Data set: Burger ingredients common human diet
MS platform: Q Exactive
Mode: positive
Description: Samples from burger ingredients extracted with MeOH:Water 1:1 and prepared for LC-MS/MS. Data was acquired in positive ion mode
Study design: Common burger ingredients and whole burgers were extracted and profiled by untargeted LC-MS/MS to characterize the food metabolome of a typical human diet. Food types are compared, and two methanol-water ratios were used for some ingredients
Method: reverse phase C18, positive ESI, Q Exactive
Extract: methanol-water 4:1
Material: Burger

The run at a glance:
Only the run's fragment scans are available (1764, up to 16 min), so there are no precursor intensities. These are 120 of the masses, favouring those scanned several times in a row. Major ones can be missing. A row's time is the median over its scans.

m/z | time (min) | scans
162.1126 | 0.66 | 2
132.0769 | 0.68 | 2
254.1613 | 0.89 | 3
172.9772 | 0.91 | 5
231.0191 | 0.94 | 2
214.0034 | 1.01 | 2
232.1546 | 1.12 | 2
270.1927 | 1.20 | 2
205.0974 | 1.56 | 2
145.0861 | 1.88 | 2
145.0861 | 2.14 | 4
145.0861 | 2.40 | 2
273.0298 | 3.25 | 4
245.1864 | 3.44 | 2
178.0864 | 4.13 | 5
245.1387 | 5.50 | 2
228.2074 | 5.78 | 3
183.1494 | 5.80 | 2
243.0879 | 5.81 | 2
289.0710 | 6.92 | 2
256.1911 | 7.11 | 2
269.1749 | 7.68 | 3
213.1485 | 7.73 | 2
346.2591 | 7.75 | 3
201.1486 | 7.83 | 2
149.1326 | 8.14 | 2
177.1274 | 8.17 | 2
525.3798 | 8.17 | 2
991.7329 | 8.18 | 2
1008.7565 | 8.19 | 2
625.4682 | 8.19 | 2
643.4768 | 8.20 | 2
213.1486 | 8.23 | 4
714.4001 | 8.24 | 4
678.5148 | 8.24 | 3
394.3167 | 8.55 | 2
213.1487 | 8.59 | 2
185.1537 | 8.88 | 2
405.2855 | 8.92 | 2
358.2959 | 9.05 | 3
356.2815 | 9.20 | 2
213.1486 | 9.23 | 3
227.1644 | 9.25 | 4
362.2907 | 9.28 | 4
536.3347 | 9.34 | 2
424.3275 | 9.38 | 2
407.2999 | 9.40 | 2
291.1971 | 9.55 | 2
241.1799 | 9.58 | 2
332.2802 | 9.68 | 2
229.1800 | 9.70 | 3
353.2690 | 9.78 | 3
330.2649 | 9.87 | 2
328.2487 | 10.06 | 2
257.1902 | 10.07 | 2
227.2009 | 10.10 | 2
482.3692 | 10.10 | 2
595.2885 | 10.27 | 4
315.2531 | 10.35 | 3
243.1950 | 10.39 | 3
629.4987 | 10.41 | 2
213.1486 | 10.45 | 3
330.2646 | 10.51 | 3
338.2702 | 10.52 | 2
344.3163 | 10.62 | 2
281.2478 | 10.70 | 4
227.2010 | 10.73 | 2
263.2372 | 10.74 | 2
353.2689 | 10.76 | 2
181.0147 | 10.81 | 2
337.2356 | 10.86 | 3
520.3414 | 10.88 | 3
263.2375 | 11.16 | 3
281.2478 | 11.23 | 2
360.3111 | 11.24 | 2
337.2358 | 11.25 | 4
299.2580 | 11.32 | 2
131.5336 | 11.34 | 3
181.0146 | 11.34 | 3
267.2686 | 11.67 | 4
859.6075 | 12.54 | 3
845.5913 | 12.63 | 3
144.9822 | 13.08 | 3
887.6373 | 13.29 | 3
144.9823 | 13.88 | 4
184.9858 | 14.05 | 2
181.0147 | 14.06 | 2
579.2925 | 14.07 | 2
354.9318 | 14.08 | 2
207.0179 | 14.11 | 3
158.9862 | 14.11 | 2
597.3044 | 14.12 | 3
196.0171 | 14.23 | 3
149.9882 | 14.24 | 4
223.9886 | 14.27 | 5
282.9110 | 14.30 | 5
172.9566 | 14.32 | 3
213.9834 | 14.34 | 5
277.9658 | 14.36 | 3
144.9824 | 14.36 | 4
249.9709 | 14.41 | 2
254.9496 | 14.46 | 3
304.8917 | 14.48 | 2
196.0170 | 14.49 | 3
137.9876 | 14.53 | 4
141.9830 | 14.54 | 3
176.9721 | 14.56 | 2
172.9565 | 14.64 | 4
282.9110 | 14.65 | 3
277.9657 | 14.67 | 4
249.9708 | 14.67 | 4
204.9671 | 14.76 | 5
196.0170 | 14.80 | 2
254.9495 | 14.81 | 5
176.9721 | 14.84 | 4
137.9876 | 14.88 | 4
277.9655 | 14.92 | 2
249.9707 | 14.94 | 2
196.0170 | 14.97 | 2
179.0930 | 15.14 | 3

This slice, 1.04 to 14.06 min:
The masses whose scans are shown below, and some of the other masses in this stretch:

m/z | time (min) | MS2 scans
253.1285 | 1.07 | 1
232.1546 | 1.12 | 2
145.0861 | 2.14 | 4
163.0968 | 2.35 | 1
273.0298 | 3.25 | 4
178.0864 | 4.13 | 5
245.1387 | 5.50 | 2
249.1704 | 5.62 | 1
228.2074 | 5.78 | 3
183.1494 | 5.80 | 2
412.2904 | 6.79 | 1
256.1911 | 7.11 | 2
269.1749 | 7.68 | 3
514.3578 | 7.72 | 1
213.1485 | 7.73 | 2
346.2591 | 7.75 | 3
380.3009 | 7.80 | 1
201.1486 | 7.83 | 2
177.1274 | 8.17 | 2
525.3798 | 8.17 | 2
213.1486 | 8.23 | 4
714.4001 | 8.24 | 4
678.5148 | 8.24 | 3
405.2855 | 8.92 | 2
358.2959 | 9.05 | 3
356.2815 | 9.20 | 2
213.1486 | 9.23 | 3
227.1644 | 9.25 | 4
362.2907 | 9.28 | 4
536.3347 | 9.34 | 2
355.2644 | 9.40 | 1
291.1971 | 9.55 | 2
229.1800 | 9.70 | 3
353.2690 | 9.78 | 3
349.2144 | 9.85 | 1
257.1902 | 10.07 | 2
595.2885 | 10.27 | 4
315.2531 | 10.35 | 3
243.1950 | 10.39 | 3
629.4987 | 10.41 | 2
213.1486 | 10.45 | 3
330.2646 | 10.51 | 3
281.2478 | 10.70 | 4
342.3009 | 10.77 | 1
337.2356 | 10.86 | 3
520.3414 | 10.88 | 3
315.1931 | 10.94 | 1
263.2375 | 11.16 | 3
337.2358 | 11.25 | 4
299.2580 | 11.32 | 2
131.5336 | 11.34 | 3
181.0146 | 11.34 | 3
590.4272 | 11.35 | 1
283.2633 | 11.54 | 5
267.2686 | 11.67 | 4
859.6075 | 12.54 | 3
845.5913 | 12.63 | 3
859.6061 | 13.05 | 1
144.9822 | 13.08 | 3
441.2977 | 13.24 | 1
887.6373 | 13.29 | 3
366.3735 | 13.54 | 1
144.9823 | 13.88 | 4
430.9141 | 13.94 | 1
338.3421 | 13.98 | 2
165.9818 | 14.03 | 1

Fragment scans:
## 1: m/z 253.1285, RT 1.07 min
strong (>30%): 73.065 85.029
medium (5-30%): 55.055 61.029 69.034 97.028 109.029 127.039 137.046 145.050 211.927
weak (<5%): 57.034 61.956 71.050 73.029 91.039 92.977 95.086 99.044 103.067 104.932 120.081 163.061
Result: C10H21O7+; most likely C10H20O7 as [M+H]+. No structure assigned. (p = 0.98).
Annotated peaks: 55.055 = C4H7+; 61.029 = C2H5O2+; 69.034 = C4H5O+; 73.065 = C4H9O+; 85.029 = C4H5O2+; 97.028 = C5H5O2+; 99.044 = C5H7O2+; 109.029 = C6H5O2+; 127.039 = C6H7O3+

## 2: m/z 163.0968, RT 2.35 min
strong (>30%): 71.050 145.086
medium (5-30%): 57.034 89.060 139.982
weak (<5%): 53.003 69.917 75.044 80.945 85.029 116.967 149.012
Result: Ion formula C7H15O4+; adduct and structure open. (p = 1.00).
Annotated peaks: 57.034 = C3H5O+; 71.050 = C4H7O+ (loss of C3H8O3); 89.060 = C4H9O2+ (loss of C3H6O2); 145.086 = C7H13O3+ (loss of H2O)

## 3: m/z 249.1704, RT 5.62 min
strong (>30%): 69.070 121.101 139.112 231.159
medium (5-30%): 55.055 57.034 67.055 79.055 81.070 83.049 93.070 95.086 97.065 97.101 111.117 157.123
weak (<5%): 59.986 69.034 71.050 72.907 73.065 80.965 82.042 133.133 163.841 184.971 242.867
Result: C12H25O5+; most likely C12H24O5 as [M+H]+. No structure assigned. (p = 0.99).
Annotated peaks: 55.055 = C4H7+; 57.034 = C3H5O+; 67.055 = C5H7+; 69.070 = C5H9+; 79.055 = C6H7+; 81.070 = C6H9+; 83.049 = C5H7O+; 93.070 = C7H9+; 95.086 = C7H11+; 97.065 = C6H9O+; 97.101 = C7H13+; 111.117 = C8H15+; 121.101 = C9H13+; 139.112 = C9H15O+; 157.123 = C9H17O2+ (loss of C3H8O3); 231.159 = C12H23O4+ (loss of H2O)

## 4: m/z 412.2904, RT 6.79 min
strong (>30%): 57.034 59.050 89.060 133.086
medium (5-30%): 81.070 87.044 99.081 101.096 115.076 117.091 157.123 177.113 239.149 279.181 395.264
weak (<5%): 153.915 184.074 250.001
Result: Best formula C19H38O8 as [M+NH4]+; not identified further.
Annotated peaks: 57.034 = C3H5O+; 59.050 = C3H7O+; 81.070 = C6H9+; 87.044 = C4H7O2+; 89.060 = C4H9O2+; 99.081 = C6H11O+; 101.096 = C6H13O+; 115.076 = C6H11O2+; 117.091 = C6H13O2+; 133.086 = C6H13O3+; 157.123 = C9H17O2+; 177.113 = C8H17O4+; 239.149 = C10H23O6+; 279.181 = C13H27O6+; 395.264 = C19H39O8+ (loss of NH3)

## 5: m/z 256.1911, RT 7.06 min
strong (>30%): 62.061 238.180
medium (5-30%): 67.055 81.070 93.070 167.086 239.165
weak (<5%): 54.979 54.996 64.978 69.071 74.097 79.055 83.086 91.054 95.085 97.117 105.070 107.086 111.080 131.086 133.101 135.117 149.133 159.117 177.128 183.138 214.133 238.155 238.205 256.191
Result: Ion formula C14H26NO3+; adduct and structure open. (p = 0.99).
Annotated peaks: 62.061 = C2H8NO+; 67.055 = C5H7+; 81.070 = C6H9+; 93.070 = C7H9+; 149.133 = C11H17+; 238.180 = C14H24NO2+ (loss of H2O); 239.165 = C14H23O3+ (loss of NH3); 256.191 = C14H26NO3+ (precursor)

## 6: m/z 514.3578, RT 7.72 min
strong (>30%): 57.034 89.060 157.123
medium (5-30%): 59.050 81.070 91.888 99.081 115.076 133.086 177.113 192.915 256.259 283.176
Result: C24H52NO10+; most likely C24H48O10 as [M+NH4]+. No structure assigned. (p = 0.96). Class: Organooxygen compounds.
Candidates for C24H48O10 [M+NH4]+, with the chance of each: C=CCOCC(C)OCC(C)OCC(C)OCCOCCOCCOCCOCCOCCO (in silico) 0.17; other 0.83
Annotated peaks: 57.034 = C3H5O+; 59.050 = C3H7O+; 81.070 = C6H9+; 89.060 = C4H9O2+; 99.081 = C6H11O+; 115.076 = C6H11O2+; 133.086 = C6H13O3+; 157.123 = C9H17O2+; 177.113 = C8H17O4+; 283.176 = C12H27O7+

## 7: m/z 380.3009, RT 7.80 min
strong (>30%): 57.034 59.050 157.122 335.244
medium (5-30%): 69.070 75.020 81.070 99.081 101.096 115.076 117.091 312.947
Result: Tentative composition C19H42NO6+. (p = 0.53).
Annotated peaks: 57.034 = C3H5O+; 59.050 = C3H7O+; 69.070 = C5H9+; 81.070 = C6H9+; 99.081 = C6H11O+; 101.096 = C6H13O+; 115.076 = C6H11O2+; 117.091 = C6H13O2+; 157.122 = C9H17O2+; 335.244 = C17H35O6+ (loss of C2H7N)

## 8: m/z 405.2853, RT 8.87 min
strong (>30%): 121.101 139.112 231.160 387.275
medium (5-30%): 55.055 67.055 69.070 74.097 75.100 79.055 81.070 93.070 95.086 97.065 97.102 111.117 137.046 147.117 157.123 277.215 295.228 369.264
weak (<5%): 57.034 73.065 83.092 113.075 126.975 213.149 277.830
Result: C21H41O7+; most likely C21H40O7 as [M+H]+. No structure assigned. (p = 0.94).
Annotated peaks: 55.055 = C4H7+; 67.055 = C5H7+; 69.070 = C5H9+; 79.055 = C6H7+; 81.070 = C6H9+; 93.070 = C7H9+; 95.086 = C7H11+; 97.065 = C6H9O+; 97.102 = C7H13+; 111.117 = C8H15+; 121.101 = C9H13+; 139.112 = C9H15O+; 147.117 = C11H15+; 157.123 = C9H17O2+; 213.149 = C12H21O3+; 231.160 = C12H23O4+; 369.264 = C21H37O5+ (loss of 2 H2O); 387.275 = C21H39O6+ (loss of H2O)

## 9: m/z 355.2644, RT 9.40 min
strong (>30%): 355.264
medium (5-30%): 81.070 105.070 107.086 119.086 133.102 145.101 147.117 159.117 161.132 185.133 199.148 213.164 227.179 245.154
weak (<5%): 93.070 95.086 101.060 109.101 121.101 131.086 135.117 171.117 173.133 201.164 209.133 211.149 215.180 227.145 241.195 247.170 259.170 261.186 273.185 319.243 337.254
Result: Ion formula C24H35O2+; adduct and structure open. (p = 1.00). Class: Steroids and steroid derivatives.
Annotated peaks: 81.070 = C6H9+; 93.070 = C7H9+; 95.086 = C7H11+; 101.060 = C5H9O2+; 105.070 = C8H9+; 107.086 = C8H11+; 109.101 = C8H13+; 119.086 = C9H11+; 121.101 = C9H13+; 131.086 = C10H11+; 133.102 = C10H13+; 135.117 = C10H15+; 145.101 = C11H13+; 147.117 = C11H15+; 159.117 = C12H15+; 161.132 = C12H17+; 171.117 = C13H15+; 173.133 = C13H17+; 185.133 = C14H17+; 199.148 = C15H19+; 201.164 = C15H21+; 209.133 = C16H17+; 211.149 = C16H19+; 213.164 = C16H21+; 215.180 = C16H23+; 227.179 = C17H23+; 241.195 = C18H25+; 245.154 = C16H21O2+; 247.170 = C16H23O2+; 259.170 = C17H23O2+ (loss of C7H12); 261.186 = C17H25O2+ (loss of C7H10); 273.185 = C18H25O2+ (loss of C6H10); 319.243 = C24H31+ (loss of 2 H2O); 337.254 = C24H33O+ (loss of H2O); 355.264 = C24H35O2+ (precursor)

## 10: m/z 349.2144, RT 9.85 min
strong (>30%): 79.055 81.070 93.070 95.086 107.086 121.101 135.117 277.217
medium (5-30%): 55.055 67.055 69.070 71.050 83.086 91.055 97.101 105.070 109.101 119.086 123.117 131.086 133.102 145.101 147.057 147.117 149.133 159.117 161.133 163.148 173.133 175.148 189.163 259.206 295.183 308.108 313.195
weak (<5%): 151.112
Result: Best formula C18H33ClO4 as [M+H]+; not identified further.
Annotated peaks: 55.055 = C4H7+; 67.055 = C5H7+; 69.070 = C5H9+; 71.050 = C4H7O+; 79.055 = C6H7+; 81.070 = C6H9+; 83.086 = C6H11+; 91.055 = C7H7+; 93.070 = C7H9+; 95.086 = C7H11+; 97.101 = C7H13+; 105.070 = C8H9+; 107.086 = C8H11+; 109.101 = C8H13+; 119.086 = C9H11+; 121.101 = C9H13+; 123.117 = C9H15+; 131.086 = C10H11+; 133.102 = C10H13+; 135.117 = C10H15+; 145.101 = C11H13+; 147.057 = C7H12ClO+; 147.117 = C11H15+; 149.133 = C11H17+; 151.112 = C10H15O+; 159.117 = C12H15+; 161.133 = C12H17+; 163.148 = C12H19+; 173.133 = C13H17+; 175.148 = C13H19+; 259.206 = C18H27O+; 277.217 = C18H29O2+; 295.183 = C18H28ClO+ (loss of 3 H2O)

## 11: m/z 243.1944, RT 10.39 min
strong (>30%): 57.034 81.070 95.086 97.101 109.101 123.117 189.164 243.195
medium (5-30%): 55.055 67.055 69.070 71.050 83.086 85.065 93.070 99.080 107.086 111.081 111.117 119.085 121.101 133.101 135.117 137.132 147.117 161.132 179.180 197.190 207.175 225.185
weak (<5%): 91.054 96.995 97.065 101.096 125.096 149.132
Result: C14H27O3+; most likely C14H26O3 as [M+H]+. No structure assigned. (p = 0.91). Class: Fatty Acyls.
Candidates for C14H26O3 [M+H]+, with the chance of each: 13-keto myristic acid, CC(=O)CCCCCCCCCCCC(=O)O 0.12; other 0.88
Annotated peaks: 55.055 = C4H7+; 57.034 = C3H5O+; 67.055 = C5H7+; 69.070 = C5H9+; 71.050 = C4H7O+; 81.070 = C6H9+; 83.086 = C6H11+; 85.065 = C5H9O+; 91.054 = C7H7+; 93.070 = C7H9+; 95.086 = C7H11+; 97.065 = C6H9O+; 97.101 = C7H13+; 99.080 = C6H11O+; 101.096 = C6H13O+; 107.086 = C8H11+; 109.101 = C8H13+; 111.081 = C7H11O+; 111.117 = C8H15+; 119.085 = C9H11+; 121.101 = C9H13+; 123.117 = C9H15+; 125.096 = C8H13O+; 133.101 = C10H13+; 137.132 = C10H17+; 147.117 = C11H15+; 149.132 = C11H17+; 161.132 = C12H17+; 179.180 = C13H23+ (loss of CH2O2 + H2O); 189.164 = C14H21+ (loss of 3 H2O); 197.190 = C13H25O+ (loss of CH2O2); 207.175 = C14H23O+ (loss of 2 H2O); 225.185 = C14H25O2+ (loss of H2O); 243.195 = C14H27O3+ (precursor)

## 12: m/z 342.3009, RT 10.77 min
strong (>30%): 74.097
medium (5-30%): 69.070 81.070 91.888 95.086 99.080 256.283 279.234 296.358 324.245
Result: Ion formula C20H40NO3+; adduct and structure open. (p = 1.00).
Annotated peaks: 69.070 = C5H9+; 74.097 = C4H12N+; 81.070 = C6H9+; 95.086 = C7H11+; 99.080 = C6H11O+

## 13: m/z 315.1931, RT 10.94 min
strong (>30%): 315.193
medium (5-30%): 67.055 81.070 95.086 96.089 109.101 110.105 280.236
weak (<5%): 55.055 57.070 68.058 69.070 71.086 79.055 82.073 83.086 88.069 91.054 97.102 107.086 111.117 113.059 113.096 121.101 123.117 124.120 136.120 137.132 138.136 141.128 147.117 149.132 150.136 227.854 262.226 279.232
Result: Ion formula C18H28NaO3+; adduct and structure open. (p = 0.97). Class: Fatty Acyls. This ion alone may not settle the call.
Annotated peaks: 55.055 = C4H7+; 57.070 = C4H9+; 67.055 = C5H7+; 69.070 = C5H9+; 71.086 = C5H11+; 79.055 = C6H7+; 81.070 = C6H9+; 83.086 = C6H11+; 91.054 = C7H7+; 95.086 = C7H11+; 97.102 = C7H13+; 107.086 = C8H11+; 109.101 = C8H13+; 111.117 = C8H15+; 113.059 = C6H9O2+; 113.096 = C7H13O+; 121.101 = C9H13+; 123.117 = C9H15+; 137.132 = C10H17+; 141.128 = C9H17O+; 147.117 = C11H15+; 149.132 = C11H17+; 315.193 = C18H28NaO3+ (precursor)

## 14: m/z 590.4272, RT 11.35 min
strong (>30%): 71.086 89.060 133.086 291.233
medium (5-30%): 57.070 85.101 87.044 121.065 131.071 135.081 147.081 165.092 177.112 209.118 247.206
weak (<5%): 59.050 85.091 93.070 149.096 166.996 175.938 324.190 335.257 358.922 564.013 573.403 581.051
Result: C31H60NO9+; most likely C31H56O9 as [M+NH4]+. No structure assigned. (p = 0.98). Class: Phenol ethers.
Candidates for C31H56O9 [M+NH4]+, with the chance of each: CCCCCCCCCc1ccc(OCCOCCOCCOCCOCCOCCOCCOCCO)cc1 0.42; CCCCCCC(C)(C)c1ccc(OCCOCCOCCOCCOCCOCCOCCOCCO)cc1 0.07; CCC(C)CCC(CC)c1ccc(OCCOCCOCCOCCOCCOCCOCCOCCO)cc1 0.03; other 0.48
Annotated peaks: 57.070 = C4H9+; 71.086 = C5H11+; 85.101 = C6H13+; 87.044 = C4H7O2+; 121.065 = C8H9O+; 131.071 = C6H11O3+; 135.081 = C9H11O+; 147.081 = C10H11O+; 149.096 = C10H13O+; 165.092 = C10H13O2+; 209.118 = C12H17O3+; 247.206 = C17H27O+; 291.233 = C19H31O2+

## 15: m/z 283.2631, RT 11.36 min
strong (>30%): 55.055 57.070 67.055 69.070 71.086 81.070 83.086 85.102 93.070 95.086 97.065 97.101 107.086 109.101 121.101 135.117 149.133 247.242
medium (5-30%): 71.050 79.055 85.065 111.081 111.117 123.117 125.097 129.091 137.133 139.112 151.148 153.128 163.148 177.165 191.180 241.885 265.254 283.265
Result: C18H34O2, seen as [M+H]+: FA 18:1. Double-bond position and branching are not determined. Belongs to fatty acid.
Annotated peaks: 55.055 = C4H7+; 57.070 = C4H9+; 67.055 = C5H7+; 69.070 = C5H9+; 71.050 = C4H7O+; 71.086 = C5H11+; 79.055 = C6H7+; 81.070 = C6H9+; 83.086 = C6H11+; 85.065 = C5H9O+; 85.102 = C6H13+; 93.070 = C7H9+; 95.086 = C7H11+; 97.065 = C6H9O+; 97.101 = C7H13+; 107.086 = C8H11+; 109.101 = C8H13+; 111.081 = C7H11O+; 111.117 = C8H15+; 121.101 = C9H13+; 123.117 = C9H15+; 125.097 = C8H13O+; 135.117 = C10H15+; 137.133 = C10H17+; 139.112 = C9H15O+; 149.133 = C11H17+; 151.148 = C11H19+; 247.242 = C18H31+ (loss of 2 H2O); 265.254 = C18H33O+ (loss of H2O); 283.265 = C18H35O2+ (precursor)

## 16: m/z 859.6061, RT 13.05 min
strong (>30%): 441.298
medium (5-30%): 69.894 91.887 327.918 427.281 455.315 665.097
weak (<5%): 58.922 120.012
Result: Tentative composition C52H84NaO8+. A better scan would help confirm this. (p = 0.78).
Annotated peaks: 427.281 = C25H40NaO4+; 441.298 = C26H42NaO4+

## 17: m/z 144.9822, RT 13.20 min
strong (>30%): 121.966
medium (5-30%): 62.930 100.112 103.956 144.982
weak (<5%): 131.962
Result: Likely inorganic or metal-containing ion. (p = 0.80)

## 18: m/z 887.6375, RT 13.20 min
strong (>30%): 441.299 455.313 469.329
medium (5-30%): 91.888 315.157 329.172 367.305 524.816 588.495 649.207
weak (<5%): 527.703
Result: Tentative composition C54H88NaO8+. (p = 0.52).
Annotated peaks: 315.157 = C17H24NaO4+; 455.313 = C27H44NaO4+; 469.329 = C28H46NaO4+

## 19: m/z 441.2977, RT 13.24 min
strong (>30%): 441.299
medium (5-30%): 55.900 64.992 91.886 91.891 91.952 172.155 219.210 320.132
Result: Ion formula C26H42NaO4+; adduct and structure open. This ion alone may not settle the call.

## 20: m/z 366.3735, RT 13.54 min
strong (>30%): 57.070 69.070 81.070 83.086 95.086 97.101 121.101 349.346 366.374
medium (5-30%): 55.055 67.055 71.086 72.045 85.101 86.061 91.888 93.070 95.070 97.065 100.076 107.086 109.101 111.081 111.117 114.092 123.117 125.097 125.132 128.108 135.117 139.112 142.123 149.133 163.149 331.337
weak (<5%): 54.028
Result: C24H48NO+; most likely C24H47NO as [M+H]+. No structure assigned. (p = 0.95). Class: Fatty Acyls.
Annotated peaks: 55.055 = C4H7+; 57.070 = C4H9+; 67.055 = C5H7+; 69.070 = C5H9+; 71.086 = C5H11+; 72.045 = C3H6NO+; 81.070 = C6H9+; 83.086 = C6H11+; 85.101 = C6H13+; 86.061 = C4H8NO+; 93.070 = C7H9+; 95.086 = C7H11+; 97.065 = C6H9O+; 97.101 = C7H13+; 100.076 = C5H10NO+; 107.086 = C8H11+; 109.101 = C8H13+; 111.081 = C7H11O+; 111.117 = C8H15+; 114.092 = C6H12NO+; 121.101 = C9H13+; 123.117 = C9H15+; 125.097 = C8H13O+; 125.132 = C9H17+; 128.108 = C7H14NO+; 135.117 = C10H15+; 139.112 = C9H15O+; 142.123 = C8H16NO+; 149.133 = C11H17+; 163.149 = C12H19+; 331.337 = C24H43+ (loss of H2O + NH3); 349.346 = C24H45O+ (loss of NH3); 366.374 = C24H48NO+ (precursor)

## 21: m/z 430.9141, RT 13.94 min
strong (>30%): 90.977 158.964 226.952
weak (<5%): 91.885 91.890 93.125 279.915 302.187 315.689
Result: Likely salt cluster ion. (p = 0.84)

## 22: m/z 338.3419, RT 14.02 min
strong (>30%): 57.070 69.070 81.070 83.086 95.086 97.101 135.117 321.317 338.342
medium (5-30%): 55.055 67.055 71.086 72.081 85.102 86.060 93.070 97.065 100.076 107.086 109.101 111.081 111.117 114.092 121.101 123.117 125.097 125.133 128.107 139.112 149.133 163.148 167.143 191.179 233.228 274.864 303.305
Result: C22H44NO+; most likely C22H43NO as [M+H]+. No structure assigned. (p = 0.94).
Annotated peaks: 55.055 = C4H7+; 57.070 = C4H9+; 67.055 = C5H7+; 69.070 = C5H9+; 71.086 = C5H11+; 72.081 = C4H10N+; 81.070 = C6H9+; 83.086 = C6H11+; 85.102 = C6H13+; 86.060 = C4H8NO+; 93.070 = C7H9+; 95.086 = C7H11+; 97.065 = C6H9O+; 97.101 = C7H13+; 100.076 = C5H10NO+; 107.086 = C8H11+; 109.101 = C8H13+; 111.081 = C7H11O+; 111.117 = C8H15+; 114.092 = C6H12NO+; 121.101 = C9H13+; 123.117 = C9H15+; 125.097 = C8H13O+; 125.133 = C9H17+; 128.107 = C7H14NO+; 135.117 = C10H15+; 139.112 = C9H15O+; 149.133 = C11H17+; 163.148 = C12H19+; 167.143 = C11H19O+; 303.305 = C22H39+ (loss of H2O + NH3); 321.317 = C22H41O+ (loss of NH3); 338.342 = C22H44NO+ (precursor)

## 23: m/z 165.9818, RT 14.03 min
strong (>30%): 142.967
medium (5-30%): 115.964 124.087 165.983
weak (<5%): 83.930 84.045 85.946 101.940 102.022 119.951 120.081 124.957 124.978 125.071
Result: Likely inorganic or metal-containing ion. (p = 0.80)

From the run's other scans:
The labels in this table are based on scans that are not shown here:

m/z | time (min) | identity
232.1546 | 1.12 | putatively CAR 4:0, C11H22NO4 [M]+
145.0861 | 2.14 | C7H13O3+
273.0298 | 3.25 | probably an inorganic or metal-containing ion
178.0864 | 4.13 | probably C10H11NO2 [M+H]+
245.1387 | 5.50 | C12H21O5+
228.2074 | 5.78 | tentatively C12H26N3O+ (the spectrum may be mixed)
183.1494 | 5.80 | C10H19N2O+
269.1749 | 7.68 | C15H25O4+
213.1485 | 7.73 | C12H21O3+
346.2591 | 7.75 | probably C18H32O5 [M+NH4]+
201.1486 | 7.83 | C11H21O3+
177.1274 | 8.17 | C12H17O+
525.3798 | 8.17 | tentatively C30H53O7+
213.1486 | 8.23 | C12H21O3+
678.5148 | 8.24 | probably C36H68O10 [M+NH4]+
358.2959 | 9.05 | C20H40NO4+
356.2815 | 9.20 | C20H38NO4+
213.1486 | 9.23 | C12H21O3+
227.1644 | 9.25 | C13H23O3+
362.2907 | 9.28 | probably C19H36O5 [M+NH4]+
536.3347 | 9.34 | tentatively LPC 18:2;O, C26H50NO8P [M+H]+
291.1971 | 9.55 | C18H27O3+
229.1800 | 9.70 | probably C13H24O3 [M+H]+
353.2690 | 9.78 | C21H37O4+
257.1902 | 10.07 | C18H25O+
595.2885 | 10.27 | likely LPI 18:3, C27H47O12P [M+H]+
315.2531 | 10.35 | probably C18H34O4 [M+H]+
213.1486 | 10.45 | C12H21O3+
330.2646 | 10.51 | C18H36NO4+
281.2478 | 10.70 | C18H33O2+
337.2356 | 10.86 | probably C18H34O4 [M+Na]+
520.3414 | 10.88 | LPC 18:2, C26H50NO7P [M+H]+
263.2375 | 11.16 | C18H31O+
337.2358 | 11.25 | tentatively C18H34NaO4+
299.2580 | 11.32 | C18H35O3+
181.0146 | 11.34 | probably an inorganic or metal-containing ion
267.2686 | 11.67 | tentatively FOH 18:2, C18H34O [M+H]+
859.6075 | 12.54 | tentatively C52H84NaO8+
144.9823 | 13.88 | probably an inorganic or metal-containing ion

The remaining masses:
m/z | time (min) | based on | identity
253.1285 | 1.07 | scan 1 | probably C10H20O7 [M+H]+
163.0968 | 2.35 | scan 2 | C7H15O4+
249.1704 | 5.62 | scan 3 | probably C12H24O5 [M+H]+
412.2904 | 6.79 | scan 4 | probably C19H38O8 [M+NH4]+
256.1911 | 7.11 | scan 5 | C14H26NO3+
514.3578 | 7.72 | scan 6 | probably C24H48O10 [M+NH4]+
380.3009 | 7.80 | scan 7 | tentatively C19H42NO6+
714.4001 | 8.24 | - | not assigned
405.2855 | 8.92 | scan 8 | probably C21H40O7 [M+H]+
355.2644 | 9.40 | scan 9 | C24H35O2+
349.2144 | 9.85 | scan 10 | probably C18H33ClO4 [M+H]+
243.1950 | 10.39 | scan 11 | probably C14H26O3 [M+H]+
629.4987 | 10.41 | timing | probably [2M+H]+ of the molecule that gives 315.2531 (C18H34O4)
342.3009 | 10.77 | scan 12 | C20H40NO3+
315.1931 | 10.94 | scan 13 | probably C18H28NaO3+
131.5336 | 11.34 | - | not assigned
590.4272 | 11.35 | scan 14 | probably C31H56O9 [M+NH4]+
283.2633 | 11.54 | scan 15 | putatively FA 18:1, C18H34O2 [M+H]+
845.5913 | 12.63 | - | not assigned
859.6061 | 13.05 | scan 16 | tentatively C52H84NaO8+
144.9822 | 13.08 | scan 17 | probably an inorganic or metal-containing ion
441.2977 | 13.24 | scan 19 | probably C26H42NaO4+
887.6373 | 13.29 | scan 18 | tentatively C54H88NaO8+
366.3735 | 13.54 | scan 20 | probably C24H47NO [M+H]+
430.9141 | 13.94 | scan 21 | probably a salt cluster ion
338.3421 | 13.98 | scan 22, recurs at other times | probably C22H43NO [M+H]+ (perhaps background, or a peak's tail)
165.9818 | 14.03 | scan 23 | probably an inorganic or metal-containing ion

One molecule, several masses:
- At 10.35 min, 2 masses probably come from one molecule, C18H34O4: 315.2531 [M+H]+ and 629.4987 [2M+H]+.